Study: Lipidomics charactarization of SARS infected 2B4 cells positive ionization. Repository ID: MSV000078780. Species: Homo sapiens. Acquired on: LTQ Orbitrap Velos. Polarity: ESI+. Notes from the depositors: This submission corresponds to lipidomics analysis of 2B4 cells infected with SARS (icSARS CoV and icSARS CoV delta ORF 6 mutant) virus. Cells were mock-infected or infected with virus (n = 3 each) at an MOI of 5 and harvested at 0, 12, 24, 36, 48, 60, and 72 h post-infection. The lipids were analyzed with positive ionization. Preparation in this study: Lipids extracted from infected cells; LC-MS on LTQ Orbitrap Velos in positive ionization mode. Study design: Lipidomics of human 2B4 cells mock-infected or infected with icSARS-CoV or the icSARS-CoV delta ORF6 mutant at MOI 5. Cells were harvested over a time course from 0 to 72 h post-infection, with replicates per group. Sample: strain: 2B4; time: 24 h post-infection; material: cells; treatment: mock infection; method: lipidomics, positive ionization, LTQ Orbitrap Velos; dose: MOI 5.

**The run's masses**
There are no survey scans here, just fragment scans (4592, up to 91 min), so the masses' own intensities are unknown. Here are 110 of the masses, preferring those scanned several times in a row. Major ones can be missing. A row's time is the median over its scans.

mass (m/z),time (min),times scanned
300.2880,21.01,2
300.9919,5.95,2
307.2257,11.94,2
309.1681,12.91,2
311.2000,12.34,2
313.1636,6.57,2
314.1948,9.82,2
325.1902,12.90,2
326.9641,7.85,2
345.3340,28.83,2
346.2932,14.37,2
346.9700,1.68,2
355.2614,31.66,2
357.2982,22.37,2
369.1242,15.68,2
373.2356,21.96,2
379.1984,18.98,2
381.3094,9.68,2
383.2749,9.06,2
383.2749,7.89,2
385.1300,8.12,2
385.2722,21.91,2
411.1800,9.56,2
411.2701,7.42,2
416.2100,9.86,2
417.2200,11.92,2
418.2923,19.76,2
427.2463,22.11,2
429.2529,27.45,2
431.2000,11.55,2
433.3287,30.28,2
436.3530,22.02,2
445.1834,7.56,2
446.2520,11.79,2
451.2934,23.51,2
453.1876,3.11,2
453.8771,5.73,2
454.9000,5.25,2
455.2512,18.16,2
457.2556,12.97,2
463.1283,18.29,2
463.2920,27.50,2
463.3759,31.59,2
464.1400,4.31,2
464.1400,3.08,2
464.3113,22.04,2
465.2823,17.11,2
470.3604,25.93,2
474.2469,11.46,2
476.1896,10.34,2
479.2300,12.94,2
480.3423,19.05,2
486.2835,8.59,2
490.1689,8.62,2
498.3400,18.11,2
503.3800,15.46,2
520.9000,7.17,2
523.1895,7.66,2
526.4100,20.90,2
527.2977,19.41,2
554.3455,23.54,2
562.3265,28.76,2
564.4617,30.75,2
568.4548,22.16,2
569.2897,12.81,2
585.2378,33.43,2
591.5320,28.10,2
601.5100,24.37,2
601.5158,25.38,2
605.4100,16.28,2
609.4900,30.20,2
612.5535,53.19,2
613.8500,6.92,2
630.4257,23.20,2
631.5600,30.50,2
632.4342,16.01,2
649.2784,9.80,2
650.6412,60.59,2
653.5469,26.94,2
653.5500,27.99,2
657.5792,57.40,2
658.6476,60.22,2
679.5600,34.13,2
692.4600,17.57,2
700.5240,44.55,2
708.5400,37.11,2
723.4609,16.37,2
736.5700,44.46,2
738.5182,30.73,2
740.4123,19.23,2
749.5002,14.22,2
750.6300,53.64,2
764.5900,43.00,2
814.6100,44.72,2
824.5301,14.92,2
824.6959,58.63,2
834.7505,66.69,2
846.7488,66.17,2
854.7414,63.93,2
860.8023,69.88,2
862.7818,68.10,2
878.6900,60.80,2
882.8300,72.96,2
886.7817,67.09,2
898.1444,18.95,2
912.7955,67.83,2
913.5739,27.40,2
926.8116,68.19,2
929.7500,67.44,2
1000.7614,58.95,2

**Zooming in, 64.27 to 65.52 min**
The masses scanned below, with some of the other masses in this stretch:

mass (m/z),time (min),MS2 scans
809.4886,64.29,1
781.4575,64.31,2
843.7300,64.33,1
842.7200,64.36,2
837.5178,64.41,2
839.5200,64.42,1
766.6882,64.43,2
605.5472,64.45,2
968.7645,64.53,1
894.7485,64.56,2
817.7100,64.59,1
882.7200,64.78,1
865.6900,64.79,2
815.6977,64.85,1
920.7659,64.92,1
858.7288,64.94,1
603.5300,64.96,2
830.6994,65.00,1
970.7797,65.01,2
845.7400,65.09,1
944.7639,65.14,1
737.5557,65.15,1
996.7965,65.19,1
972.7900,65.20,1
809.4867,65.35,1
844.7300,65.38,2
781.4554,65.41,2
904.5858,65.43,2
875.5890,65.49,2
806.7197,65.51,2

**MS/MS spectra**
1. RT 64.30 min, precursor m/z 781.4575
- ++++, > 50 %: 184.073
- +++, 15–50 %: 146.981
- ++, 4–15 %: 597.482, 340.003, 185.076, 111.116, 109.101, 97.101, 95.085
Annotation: Low-mass fragments fit 109.101 C8H13+, 97.101 C7H13+, 95.085 C7H11+.

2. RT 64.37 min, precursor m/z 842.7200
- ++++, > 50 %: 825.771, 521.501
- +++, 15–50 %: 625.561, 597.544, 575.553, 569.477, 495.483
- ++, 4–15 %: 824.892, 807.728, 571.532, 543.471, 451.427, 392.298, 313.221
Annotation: Tentative composition C53H96NO6+.

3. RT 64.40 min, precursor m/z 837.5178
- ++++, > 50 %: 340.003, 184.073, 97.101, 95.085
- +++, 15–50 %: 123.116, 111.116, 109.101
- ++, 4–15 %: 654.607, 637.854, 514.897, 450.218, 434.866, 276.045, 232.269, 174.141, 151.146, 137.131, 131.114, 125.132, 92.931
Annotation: Low-mass fragments fit 137.131 C10H17+, 125.132 C9H17+, 123.116 C9H15+, 111.116 C8H15+, 109.101 C8H13+, 97.101 C7H13+, 95.085 C7H11+.

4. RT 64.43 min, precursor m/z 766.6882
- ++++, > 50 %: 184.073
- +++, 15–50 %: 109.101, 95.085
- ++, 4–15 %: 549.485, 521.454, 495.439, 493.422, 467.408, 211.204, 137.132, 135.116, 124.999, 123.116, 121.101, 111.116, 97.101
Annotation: Low-mass fragments fit 137.132 C10H17+, 135.116 C10H15+, 123.116 C9H15+, 121.101 C9H13+, 111.116 C8H15+, 109.101 C8H13+, 97.101 C7H13+, 95.085 C7H11+.

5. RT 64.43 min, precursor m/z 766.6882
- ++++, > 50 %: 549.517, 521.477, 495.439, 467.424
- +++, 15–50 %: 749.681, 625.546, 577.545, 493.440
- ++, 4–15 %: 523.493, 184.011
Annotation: Ion formula C47H92NO6+; adduct and structure open.

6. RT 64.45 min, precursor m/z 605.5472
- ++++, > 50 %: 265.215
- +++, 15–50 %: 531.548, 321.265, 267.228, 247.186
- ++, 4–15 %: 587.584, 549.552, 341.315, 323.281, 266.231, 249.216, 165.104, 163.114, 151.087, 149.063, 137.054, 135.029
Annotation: Tentative composition C39H73O4+.
Peak assignments:
265.215: C17H29O2+
531.548: C37H71O+ (C2H2O3 lost)

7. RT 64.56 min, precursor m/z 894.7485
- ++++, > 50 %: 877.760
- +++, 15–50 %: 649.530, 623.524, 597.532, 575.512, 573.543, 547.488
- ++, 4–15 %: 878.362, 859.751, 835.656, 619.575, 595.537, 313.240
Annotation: Tentative composition C57H100NO6+.
Peak assignments:
547.488: C39H63O+
573.543: C35H73O5+
623.524: C38H71O6+

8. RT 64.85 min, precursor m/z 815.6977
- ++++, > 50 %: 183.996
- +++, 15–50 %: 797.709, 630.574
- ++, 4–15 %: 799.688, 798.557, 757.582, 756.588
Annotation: Ion formula C47H96N2O6P+; adduct and structure open. This scan alone may not settle the call.

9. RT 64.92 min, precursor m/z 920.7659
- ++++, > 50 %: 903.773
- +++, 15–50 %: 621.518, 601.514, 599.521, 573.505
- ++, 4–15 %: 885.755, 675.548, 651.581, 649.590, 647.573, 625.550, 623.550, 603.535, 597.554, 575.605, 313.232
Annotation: Tentative composition C59H102NO6+.

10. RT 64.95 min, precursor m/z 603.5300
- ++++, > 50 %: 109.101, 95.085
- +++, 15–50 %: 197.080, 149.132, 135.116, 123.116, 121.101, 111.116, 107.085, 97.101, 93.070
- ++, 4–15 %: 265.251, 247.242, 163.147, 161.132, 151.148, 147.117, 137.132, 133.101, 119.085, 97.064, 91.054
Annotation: Ion C39H71O4+, likely [M+H-H2O]+ of C39H72O5; structure open. Class: Glycerolipids.
Peak assignments:
91.054: C7H7+
93.070: C7H9+
95.085: C7H11+
97.064: C6H9O+
97.101: C7H13+
107.085: C8H11+
109.101: C8H13+
111.116: C8H15+
119.085: C9H11+
121.101: C9H13+
123.116: C9H15+
133.101: C10H13+
135.116: C10H15+
137.132: C10H17+
147.117: C11H15+
149.132: C11H17+
151.148: C11H19+
161.132: C12H17+
163.147: C12H19+
197.080: C10H13O4+
247.242: C18H31+
265.251: C18H33O+

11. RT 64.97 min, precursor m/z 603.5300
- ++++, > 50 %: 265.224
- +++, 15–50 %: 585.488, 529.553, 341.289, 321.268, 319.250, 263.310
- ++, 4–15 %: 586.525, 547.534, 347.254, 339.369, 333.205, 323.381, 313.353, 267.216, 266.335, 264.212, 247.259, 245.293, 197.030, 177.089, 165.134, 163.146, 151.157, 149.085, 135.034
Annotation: Ion formula C39H71O4+; adduct and structure open. This scan alone may not settle the call. Much of the strong signal is not assigned to this ion.

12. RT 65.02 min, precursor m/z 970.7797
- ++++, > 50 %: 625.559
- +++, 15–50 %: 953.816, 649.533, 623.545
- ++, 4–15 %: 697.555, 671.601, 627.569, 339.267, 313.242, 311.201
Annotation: Tentative composition C63H104NO6+.
Peak assignments:
339.267: C24H35O+
627.569: C42H75O3+
649.533: C47H69O+
697.555: C48H73O3+

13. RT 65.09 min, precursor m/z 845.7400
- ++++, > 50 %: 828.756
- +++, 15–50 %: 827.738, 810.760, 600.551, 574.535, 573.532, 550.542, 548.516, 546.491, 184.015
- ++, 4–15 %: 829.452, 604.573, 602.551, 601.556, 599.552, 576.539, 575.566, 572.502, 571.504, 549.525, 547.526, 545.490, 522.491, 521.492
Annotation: Tentative composition C53H98NO6+. What was isolated is the M+1 isotope of that ion.

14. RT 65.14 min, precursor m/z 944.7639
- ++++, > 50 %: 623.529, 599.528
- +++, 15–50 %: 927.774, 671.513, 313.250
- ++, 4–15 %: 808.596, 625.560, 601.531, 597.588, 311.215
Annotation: Tentative composition C61H102NO6+. Class: Glycerolipids. This scan alone may not settle the call.
Peak assignments:
313.250: C22H33O+
599.528: C39H69NO3+•
671.513: C41H69NO6+•

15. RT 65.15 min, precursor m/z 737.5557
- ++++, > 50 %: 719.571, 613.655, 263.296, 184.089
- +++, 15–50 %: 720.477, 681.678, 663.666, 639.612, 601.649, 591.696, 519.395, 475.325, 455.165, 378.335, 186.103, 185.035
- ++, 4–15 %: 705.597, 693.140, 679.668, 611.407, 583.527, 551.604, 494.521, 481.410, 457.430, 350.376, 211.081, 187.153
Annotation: Tentative composition C42H78N2O6P+. This scan alone may not settle the call.

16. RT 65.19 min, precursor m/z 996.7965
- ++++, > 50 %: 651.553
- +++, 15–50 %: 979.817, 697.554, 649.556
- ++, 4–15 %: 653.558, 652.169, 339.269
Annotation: Tentative composition C65H106NO6+. Class: Glycerolipids.
Peak assignments:
651.553: C40H75O6+
697.554: C48H73O3+

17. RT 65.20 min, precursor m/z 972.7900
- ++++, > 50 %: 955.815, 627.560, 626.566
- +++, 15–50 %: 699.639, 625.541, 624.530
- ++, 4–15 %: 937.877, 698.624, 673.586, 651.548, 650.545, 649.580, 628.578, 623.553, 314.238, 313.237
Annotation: Tentative composition C63H104NO6+. What was isolated is the M+2 isotope of that ion.

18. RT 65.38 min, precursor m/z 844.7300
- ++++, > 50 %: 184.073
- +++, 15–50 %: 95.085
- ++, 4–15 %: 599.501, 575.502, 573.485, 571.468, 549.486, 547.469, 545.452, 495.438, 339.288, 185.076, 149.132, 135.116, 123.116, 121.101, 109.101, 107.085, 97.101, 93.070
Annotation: Low-mass fragments fit 149.132 C11H17+, 135.116 C10H15+, 123.116 C9H15+, 121.101 C9H13+, 109.101 C8H13+, 95.085 C7H11+, 93.070 C7H9+.

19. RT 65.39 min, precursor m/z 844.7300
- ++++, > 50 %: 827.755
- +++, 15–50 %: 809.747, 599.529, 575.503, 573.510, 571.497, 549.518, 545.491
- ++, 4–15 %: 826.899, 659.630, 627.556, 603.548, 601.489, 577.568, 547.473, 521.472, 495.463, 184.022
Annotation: Tentative composition C53H98NO6+. This scan alone may not settle the call.

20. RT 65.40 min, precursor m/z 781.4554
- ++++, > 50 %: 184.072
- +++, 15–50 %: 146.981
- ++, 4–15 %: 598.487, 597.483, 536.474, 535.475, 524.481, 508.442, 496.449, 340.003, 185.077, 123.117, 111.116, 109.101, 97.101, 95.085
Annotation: Low-mass fragments fit 111.116 C8H15+, 109.101 C8H13+, 97.101 C7H13+, 95.085 C7H11+.

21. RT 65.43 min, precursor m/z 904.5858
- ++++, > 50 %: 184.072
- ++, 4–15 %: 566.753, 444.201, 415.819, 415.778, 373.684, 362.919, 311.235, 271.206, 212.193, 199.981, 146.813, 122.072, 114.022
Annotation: Tentative composition C47H87NO13P+.
Peak assignments:
184.072: C5H15NO4P+
444.201: C24H30NO7+

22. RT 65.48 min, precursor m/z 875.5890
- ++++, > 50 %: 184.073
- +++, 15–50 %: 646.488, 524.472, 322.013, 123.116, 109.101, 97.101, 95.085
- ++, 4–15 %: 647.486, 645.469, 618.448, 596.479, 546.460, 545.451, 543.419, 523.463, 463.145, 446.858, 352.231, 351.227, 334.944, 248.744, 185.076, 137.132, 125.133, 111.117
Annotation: Low-mass fragments fit 137.132 C10H17+, 125.133 C9H17+, 123.116 C9H15+, 111.117 C8H15+, 109.101 C8H13+, 97.101 C7H13+, 95.085 C7H11+.

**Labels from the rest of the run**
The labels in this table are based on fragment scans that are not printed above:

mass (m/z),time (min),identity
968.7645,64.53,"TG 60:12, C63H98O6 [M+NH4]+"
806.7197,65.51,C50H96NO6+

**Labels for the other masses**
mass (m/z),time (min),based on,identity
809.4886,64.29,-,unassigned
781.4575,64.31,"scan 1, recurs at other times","unassigned (perhaps background, or a peak's tail)"
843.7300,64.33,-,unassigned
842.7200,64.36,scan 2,tentatively C53H96NO6+
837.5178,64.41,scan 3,unassigned
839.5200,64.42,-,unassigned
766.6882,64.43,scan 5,probably C47H92NO6+
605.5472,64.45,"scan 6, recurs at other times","tentatively C39H73O4+ (perhaps background, or a peak's tail)"
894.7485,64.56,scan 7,tentatively C57H100NO6+
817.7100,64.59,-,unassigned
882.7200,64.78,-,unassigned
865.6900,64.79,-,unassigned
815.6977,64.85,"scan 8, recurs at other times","probably C47H96N2O6P+ (perhaps background, or a peak's tail)"
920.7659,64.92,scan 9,tentatively C59H102NO6+
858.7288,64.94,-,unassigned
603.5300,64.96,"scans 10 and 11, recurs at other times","probably C39H72O5 [M+H-H2O]+ (perhaps background, or a peak's tail)"
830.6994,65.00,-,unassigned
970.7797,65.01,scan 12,tentatively C63H104NO6+
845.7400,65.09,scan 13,perhaps an isotope peak of C53H98NO6+
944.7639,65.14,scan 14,tentatively C61H102NO6+
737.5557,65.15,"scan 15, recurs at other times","tentatively C42H78N2O6P+ (perhaps background, or a peak's tail)"
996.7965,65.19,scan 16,tentatively C65H106NO6+
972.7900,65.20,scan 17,perhaps an isotope peak of C63H104NO6+
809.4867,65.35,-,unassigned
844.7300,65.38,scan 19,tentatively C53H98NO6+
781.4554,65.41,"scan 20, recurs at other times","unassigned (perhaps background, or a peak's tail)"
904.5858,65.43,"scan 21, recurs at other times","tentatively C47H87NO13P+ (perhaps background, or a peak's tail)"
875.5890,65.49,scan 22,unassigned